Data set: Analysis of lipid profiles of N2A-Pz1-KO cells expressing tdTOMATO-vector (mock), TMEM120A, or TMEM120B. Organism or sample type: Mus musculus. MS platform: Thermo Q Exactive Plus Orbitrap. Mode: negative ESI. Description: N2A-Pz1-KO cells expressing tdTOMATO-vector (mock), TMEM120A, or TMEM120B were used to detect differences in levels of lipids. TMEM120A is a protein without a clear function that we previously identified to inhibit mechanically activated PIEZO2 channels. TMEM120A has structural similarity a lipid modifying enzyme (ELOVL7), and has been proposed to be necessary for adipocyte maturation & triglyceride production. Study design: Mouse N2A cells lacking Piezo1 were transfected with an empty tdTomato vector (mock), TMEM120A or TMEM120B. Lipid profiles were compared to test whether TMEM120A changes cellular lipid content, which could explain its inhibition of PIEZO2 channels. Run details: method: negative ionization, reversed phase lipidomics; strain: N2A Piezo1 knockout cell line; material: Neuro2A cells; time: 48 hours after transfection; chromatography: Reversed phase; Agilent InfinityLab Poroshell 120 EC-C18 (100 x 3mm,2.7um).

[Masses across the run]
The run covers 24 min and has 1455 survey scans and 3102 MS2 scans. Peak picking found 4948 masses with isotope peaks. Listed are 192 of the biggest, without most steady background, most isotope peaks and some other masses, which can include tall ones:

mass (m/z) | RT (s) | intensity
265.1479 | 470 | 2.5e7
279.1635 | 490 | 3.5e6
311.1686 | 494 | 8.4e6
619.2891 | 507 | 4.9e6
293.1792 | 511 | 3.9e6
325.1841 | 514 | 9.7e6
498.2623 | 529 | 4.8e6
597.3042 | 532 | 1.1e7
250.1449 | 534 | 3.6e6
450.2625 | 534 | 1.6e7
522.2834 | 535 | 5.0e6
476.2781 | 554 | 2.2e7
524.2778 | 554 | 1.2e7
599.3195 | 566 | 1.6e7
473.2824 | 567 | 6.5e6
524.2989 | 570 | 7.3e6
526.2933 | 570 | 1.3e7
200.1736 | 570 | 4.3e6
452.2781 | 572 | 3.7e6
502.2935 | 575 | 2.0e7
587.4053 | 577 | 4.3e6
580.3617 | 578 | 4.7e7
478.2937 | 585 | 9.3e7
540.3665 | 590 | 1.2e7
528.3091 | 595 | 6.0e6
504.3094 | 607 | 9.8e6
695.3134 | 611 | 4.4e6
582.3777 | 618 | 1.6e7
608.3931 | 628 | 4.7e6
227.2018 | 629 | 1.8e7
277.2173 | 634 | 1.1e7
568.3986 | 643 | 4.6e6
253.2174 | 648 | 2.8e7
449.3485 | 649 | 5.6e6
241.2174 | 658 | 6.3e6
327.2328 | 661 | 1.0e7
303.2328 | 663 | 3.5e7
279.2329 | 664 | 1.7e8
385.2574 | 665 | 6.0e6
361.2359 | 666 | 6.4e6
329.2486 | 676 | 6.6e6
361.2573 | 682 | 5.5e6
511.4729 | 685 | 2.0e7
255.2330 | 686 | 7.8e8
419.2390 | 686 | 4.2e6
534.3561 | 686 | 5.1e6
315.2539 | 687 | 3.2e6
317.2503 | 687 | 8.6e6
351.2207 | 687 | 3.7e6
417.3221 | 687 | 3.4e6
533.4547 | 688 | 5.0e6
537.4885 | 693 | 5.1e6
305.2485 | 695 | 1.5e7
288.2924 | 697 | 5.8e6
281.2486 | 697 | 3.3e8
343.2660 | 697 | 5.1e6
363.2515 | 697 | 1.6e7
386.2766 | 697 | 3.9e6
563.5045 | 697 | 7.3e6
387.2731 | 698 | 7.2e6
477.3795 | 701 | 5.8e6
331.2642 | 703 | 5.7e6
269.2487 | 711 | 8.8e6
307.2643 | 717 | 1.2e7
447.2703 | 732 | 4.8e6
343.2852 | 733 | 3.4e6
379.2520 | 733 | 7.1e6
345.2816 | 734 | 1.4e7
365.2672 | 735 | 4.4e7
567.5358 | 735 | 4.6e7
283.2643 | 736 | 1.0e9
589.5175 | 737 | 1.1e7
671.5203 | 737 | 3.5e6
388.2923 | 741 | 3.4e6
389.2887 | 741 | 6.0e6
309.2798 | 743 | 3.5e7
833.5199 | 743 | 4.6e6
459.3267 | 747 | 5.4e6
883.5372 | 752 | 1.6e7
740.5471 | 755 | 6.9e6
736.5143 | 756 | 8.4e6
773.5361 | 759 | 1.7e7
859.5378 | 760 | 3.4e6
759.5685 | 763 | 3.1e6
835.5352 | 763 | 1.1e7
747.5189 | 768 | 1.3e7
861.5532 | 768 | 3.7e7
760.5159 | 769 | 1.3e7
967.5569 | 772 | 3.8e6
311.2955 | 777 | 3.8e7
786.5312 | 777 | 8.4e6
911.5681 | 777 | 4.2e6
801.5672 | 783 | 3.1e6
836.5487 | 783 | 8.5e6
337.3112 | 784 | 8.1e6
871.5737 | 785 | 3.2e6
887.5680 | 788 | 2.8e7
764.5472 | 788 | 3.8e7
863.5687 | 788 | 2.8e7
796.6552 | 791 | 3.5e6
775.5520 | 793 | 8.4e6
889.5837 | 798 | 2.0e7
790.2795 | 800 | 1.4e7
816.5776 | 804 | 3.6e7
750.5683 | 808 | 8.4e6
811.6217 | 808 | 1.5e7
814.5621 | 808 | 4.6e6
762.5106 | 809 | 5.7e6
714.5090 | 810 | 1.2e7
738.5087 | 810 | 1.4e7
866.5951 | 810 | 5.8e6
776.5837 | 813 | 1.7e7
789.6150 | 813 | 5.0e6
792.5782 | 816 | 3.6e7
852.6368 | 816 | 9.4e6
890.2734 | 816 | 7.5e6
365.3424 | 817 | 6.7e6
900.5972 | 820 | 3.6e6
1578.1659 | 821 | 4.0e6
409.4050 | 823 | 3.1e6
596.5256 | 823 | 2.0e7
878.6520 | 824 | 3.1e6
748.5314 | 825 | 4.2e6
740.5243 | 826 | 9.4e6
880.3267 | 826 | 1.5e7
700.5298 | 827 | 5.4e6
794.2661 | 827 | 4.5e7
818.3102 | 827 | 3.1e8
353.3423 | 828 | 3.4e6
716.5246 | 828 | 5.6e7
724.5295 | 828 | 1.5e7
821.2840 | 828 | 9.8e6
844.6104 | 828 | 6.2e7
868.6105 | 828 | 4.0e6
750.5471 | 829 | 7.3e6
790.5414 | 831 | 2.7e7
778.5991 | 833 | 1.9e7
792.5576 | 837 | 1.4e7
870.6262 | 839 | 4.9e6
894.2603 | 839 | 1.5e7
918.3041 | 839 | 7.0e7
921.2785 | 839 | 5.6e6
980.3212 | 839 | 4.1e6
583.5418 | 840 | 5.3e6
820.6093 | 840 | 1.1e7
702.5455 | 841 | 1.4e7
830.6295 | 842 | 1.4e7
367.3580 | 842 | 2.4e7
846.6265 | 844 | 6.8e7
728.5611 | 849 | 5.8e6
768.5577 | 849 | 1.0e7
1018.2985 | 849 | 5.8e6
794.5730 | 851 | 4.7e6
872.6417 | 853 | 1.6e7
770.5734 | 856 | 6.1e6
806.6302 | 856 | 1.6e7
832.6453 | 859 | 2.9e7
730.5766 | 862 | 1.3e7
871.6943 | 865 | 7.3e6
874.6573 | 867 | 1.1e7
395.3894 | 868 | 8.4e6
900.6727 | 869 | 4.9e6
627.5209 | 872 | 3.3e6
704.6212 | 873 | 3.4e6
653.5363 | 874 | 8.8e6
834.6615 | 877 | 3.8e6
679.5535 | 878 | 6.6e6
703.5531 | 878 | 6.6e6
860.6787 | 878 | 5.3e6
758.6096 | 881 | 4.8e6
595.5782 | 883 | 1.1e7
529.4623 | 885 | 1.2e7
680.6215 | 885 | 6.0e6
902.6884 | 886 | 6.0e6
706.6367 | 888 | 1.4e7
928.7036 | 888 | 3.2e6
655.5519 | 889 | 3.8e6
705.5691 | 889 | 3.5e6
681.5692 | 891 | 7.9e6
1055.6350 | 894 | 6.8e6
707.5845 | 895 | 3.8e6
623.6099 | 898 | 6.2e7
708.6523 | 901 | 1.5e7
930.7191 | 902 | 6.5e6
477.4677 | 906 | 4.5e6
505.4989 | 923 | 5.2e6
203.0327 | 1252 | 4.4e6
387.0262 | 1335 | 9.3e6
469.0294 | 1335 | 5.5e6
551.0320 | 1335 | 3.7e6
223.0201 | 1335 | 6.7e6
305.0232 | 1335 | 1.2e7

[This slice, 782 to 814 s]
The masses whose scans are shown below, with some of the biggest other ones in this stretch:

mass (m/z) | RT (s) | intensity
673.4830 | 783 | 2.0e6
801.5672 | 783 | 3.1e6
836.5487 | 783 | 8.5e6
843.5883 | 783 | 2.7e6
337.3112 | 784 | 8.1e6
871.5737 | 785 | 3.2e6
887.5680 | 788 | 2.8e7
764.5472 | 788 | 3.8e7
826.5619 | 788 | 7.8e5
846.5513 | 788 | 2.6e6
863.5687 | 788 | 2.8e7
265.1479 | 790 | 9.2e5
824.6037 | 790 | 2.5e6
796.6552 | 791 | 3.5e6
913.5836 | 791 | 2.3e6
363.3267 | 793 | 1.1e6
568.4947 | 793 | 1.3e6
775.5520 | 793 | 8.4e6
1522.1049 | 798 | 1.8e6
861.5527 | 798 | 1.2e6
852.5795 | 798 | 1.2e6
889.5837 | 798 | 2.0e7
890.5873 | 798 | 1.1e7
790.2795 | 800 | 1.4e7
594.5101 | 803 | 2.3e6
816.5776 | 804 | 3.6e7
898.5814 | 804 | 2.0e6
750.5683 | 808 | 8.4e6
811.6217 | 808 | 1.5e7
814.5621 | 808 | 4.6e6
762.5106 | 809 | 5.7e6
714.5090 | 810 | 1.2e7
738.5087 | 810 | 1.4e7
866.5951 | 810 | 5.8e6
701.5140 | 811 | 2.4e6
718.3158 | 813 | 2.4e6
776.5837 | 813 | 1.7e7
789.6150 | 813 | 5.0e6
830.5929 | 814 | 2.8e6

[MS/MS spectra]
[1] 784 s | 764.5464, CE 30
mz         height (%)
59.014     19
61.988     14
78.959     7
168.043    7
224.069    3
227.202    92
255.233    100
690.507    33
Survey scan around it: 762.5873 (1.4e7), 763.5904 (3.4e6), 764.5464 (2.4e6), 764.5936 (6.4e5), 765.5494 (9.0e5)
Fragments are those of a phosphatidylcholine. Mass fits PC 14:0_16:0, C38H76NO8P, as [M+CH3COO]-.
Peak formulas, by exact mass: m/z 690.507 C37H73NO8P- (C3H6O2 lost); m/z 255.233 C16H31O2-; m/z 227.202 C14H27O2-; m/z 168.043 C4H11NO4P-; m/z 78.959 O3P-; m/z 59.014 C2H3O2-

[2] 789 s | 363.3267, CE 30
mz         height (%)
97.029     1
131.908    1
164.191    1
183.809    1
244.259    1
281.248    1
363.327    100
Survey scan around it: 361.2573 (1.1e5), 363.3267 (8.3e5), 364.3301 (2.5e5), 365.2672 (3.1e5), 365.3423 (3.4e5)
Tentative composition C24H43O2-.

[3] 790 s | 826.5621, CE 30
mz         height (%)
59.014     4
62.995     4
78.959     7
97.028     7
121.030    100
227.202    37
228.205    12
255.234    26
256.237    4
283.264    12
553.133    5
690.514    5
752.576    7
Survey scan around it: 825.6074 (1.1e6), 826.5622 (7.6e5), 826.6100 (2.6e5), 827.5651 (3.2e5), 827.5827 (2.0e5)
Tentative composition C45H81NO10P-. Likely class: Glycerophospholipids.
Peak formulas, by exact mass: m/z 283.264 C18H35O2-; m/z 255.234 C16H31O2-; m/z 227.202 C14H27O2-; m/z 121.030 C7H5O2-; m/z 97.028 C5H5O2-; m/z 78.959 O3P-

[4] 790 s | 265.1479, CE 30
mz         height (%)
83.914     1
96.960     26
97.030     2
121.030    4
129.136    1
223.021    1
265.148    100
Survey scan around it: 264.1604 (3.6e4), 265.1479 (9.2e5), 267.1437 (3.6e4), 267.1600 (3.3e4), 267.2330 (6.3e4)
[M-H]- of C12H26O4S; probably Dodecyl sulfate, CCCCCCCCCCCCOS(=O)(=O)O or a near isomer.
Peak formulas, by exact mass: m/z 265.148 C12H25O4S- (precursor); m/z 97.030 C5H5O2-; m/z 96.960 HO4S-

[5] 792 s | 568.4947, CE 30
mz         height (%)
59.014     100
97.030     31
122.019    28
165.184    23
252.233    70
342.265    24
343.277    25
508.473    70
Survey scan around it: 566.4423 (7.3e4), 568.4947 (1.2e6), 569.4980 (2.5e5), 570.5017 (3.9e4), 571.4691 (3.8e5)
Ion C34H66NO5-, likely [M+CH3COO]- of C32H63NO3; structure open.
Peak formulas, by exact mass: m/z 508.473 C32H62NO3- (C2H4O2 lost); m/z 342.265 C19H36NO4-; m/z 252.233 C16H30NO-; m/z 97.030 C5H5O2-; m/z 59.014 C2H3O2-

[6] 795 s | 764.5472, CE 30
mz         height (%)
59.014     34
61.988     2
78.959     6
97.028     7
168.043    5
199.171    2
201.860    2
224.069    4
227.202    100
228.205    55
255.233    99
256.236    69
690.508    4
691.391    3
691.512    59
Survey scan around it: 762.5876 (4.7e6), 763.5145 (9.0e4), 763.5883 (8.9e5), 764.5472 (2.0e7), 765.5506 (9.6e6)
Level 3: PC 14:0_16:0 | C38H76NO8P | [M+CH3COO]-.
Peak formulas, by exact mass: m/z 255.233 C16H31O2-; m/z 227.202 C14H27O2-; m/z 168.043 C4H11NO4P-; m/z 78.959 O3P-; m/z 59.014 C2H3O2-

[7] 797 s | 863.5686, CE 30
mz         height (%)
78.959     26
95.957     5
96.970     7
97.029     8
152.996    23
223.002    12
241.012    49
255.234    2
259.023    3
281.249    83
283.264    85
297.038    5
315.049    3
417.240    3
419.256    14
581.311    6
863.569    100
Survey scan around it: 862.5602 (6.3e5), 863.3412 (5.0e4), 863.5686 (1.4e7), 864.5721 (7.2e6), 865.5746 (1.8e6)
PI 18:0_18:1, C45H85O13P, [M-H]-; phosphatidylinositol by its class-specific fragments.
Peak formulas, by exact mass: m/z 863.569 C45H84O13P- (precursor); m/z 581.311 C27H50O11P-; m/z 419.256 C21H40O6P-; m/z 297.038 C9H14O9P-; m/z 283.264 C18H35O2-; m/z 281.249 C18H33O2-; m/z 241.012 C6H10O8P-; m/z 223.002 C6H8O7P-; m/z 152.996 C3H6O5P-; m/z 97.029 C5H5O2-; m/z 96.970 H2O4P-; m/z 78.959 O3P-

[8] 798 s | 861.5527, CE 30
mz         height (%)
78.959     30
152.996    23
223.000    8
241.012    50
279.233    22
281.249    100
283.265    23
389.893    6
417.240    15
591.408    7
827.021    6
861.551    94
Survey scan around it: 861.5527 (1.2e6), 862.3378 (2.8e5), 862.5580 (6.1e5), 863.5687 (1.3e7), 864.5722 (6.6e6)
Level 3: PI 18:1_18:1 | C45H83O13P | [M-H]-.
Peak formulas, by exact mass: m/z 861.551 C45H82O13P- (precursor); m/z 417.240 C21H38O6P-; m/z 283.265 C18H35O2-; m/z 281.249 C18H33O2-; m/z 279.233 C18H31O2-; m/z 241.012 C6H10O8P-; m/z 223.000 C6H8O7P-; m/z 152.996 C3H6O5P-; m/z 78.959 O3P-

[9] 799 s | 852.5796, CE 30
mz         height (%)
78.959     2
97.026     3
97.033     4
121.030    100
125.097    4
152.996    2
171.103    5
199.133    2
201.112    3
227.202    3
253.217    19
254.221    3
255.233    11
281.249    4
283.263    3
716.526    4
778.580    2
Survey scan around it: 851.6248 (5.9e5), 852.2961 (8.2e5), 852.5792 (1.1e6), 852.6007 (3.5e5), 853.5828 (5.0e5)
Likely the lipid PC 38:5 (C46H82NO8P, [M+HCOO]-). The spectrum may be mixed.
Peak formulas, by exact mass: m/z 255.233 C16H31O2-; m/z 253.217 C16H29O2-; m/z 171.103 C9H15O3-; m/z 121.030 C7H5O2-

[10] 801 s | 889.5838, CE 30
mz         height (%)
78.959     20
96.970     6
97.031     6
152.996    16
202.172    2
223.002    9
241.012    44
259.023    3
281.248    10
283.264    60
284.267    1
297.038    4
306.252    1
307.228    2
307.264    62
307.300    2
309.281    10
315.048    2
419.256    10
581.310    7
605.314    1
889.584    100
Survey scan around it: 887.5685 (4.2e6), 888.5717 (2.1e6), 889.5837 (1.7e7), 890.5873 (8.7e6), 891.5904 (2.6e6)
Lipid: PI 18:0_20:2 (C47H87O13P, [M-H]-).
Peak formulas, by exact mass: m/z 889.584 C47H86O13P- (precursor); m/z 581.310 C27H50O11P-; m/z 309.281 C20H37O2-; m/z 307.264 C20H35O2-; m/z 297.038 C9H14O9P-; m/z 283.264 C18H35O2-; m/z 281.248 C18H33O2-; m/z 259.023 C6H12O9P-; m/z 241.012 C6H10O8P-; m/z 223.002 C6H8O7P-; m/z 152.996 C3H6O5P-; m/z 96.970 H2O4P-; m/z 78.959 O3P-

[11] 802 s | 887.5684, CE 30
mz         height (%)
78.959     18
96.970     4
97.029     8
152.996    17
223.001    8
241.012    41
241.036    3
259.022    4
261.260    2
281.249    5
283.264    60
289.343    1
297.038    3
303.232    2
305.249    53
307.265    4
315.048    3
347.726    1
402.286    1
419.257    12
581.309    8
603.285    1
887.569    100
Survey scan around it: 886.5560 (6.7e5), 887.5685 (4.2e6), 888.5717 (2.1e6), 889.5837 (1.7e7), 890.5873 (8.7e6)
[M-H]- of PI 18:0_20:3, C47H85O13P (rule-based lipid annotation).
Peak formulas, by exact mass: m/z 887.569 C47H84O13P- (precursor); m/z 581.309 C27H50O11P-; m/z 315.048 C9H16O10P-; m/z 307.265 C20H35O2-; m/z 305.249 C20H33O2-; m/z 297.038 C9H14O9P-; m/z 283.264 C18H35O2-; m/z 281.249 C18H33O2-; m/z 259.022 C6H12O9P-; m/z 241.036 C10H9O7-; m/z 241.012 C6H10O8P-; m/z 223.001 C6H8O7P-; m/z 152.996 C3H6O5P-; m/z 97.029 C5H5O2-; m/z 96.970 H2O4P-; m/z 78.959 O3P-

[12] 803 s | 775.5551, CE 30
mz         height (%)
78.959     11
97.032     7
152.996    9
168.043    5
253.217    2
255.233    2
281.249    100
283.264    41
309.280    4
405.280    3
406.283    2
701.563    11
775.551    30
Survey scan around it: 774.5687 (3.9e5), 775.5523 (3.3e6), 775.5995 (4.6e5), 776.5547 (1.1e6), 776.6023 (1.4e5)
Level 3: PG 18:0_18:1 | C42H81O10P | [M-H]-.
Peak formulas, by exact mass: m/z 775.551 C42H80O10P- (precursor); m/z 283.264 C18H35O2-; m/z 281.249 C18H33O2-; m/z 152.996 C3H6O5P-; m/z 78.959 O3P-

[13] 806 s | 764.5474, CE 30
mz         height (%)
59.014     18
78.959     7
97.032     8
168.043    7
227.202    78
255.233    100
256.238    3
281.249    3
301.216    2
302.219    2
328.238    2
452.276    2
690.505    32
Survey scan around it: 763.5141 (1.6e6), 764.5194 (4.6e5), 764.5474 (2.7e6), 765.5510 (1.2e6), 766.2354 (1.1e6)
PC 14:0_16:0, C38H76NO8P, [M+CH3COO]-; phosphatidylcholine by its class-specific fragments.
Peak formulas, by exact mass: m/z 690.505 C37H73NO8P- (C3H6O2 lost); m/z 255.233 C16H31O2-; m/z 227.202 C14H27O2-; m/z 168.043 C4H11NO4P-; m/z 78.959 O3P-; m/z 59.014 C2H3O2-

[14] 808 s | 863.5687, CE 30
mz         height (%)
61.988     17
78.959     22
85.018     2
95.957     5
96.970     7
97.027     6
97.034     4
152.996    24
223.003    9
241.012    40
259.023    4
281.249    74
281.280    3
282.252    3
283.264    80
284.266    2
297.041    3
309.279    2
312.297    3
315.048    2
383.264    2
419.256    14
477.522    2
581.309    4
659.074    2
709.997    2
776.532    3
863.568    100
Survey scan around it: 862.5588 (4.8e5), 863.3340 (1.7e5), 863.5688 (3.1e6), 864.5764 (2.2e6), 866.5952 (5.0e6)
Level 3: PI 18:0_18:1 | C45H85O13P | [M-H]-. Chain lengths come from the fragments; sn-positions and double-bond positions are open.
Peak formulas, by exact mass: m/z 863.568 C45H84O13P- (precursor); m/z 581.309 C27H50O11P-; m/z 283.264 C18H35O2-; m/z 281.249 C18H33O2-; m/z 259.023 C6H12O9P-; m/z 241.012 C6H10O8P-; m/z 152.996 C3H6O5P-; m/z 96.970 H2O4P-; m/z 78.959 O3P-

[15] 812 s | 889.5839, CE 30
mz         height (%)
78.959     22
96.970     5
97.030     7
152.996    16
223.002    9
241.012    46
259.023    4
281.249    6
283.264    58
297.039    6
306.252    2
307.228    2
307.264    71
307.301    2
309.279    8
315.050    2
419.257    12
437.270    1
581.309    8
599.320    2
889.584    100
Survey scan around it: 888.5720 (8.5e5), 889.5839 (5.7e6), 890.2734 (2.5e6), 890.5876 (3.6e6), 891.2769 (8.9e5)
phosphatidylinositol; PI 18:0_20:2; C47H87O13P; [M-H]-.
Peak formulas, by exact mass: m/z 889.584 C47H86O13P- (precursor); m/z 581.309 C27H50O11P-; m/z 309.279 C20H37O2-; m/z 307.264 C20H35O2-; m/z 283.264 C18H35O2-; m/z 281.249 C18H33O2-; m/z 259.023 C6H12O9P-; m/z 241.012 C6H10O8P-; m/z 223.002 C6H8O7P-; m/z 152.996 C3H6O5P-; m/z 97.030 C5H5O2-; m/z 96.970 H2O4P-; m/z 78.959 O3P-

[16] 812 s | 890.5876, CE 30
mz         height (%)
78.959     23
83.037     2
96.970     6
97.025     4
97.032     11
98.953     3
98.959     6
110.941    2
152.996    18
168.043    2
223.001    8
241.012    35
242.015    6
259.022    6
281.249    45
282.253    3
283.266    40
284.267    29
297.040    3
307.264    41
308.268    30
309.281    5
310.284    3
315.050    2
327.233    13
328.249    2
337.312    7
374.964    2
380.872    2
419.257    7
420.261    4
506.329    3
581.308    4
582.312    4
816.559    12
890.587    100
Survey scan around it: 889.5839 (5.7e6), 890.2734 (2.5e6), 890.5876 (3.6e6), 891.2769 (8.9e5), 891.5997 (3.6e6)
[M-H]- of PI 38:2, C47H87O13P. The selected precursor is its M+1 isotope peak.

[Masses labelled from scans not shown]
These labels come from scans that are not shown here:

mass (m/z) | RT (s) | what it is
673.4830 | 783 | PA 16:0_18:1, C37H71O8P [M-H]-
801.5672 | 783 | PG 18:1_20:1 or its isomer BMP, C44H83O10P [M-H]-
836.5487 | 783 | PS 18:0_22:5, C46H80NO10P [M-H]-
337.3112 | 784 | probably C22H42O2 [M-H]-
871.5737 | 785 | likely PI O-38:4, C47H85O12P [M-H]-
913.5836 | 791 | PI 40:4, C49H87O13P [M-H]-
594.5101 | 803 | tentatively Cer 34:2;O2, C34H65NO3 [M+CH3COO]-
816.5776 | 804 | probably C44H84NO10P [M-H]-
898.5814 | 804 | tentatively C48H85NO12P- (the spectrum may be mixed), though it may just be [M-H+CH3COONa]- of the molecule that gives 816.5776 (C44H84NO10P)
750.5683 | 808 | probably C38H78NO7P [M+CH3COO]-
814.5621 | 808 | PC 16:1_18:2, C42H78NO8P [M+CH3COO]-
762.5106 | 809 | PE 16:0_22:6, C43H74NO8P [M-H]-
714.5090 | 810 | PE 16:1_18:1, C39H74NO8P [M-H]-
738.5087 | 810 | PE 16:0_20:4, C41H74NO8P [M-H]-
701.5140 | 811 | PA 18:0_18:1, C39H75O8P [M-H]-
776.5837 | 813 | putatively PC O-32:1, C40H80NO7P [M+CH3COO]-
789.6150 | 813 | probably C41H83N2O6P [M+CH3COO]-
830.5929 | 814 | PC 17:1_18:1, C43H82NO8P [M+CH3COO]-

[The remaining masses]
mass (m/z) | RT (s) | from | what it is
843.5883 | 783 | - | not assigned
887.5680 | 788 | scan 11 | PI 18:0_20:3, C47H85O13P [M-H]-
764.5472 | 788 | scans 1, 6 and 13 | PC 14:0_16:0, C38H76NO8P [M+CH3COO]-
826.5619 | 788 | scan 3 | tentatively C45H81NO10P-
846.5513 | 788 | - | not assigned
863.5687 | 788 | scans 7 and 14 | PI 18:0_18:1, C45H85O13P [M-H]-
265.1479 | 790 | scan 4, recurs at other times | likely Dodecyl sulfate or an isomer, C12H26O4S [M-H]-, usually a lab contaminant (perhaps background, or a peak's tail)
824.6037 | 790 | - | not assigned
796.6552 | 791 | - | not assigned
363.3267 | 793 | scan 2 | tentatively C24H43O2-
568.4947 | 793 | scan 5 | probably C32H63NO3 [M+CH3COO]-
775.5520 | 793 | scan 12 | PG 18:0_18:1 or its isomer BMP, C42H81O10P [M-H]-
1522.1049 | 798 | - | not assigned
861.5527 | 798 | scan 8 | PI 18:1_18:1, C45H83O13P [M-H]-
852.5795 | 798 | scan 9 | likely PC 38:5, C46H82NO8P [M+HCOO]- (the spectrum may be mixed)
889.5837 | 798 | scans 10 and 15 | PI 18:0_20:2, C47H87O13P [M-H]-
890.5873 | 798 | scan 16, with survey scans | probably an isotope peak of 889.5837
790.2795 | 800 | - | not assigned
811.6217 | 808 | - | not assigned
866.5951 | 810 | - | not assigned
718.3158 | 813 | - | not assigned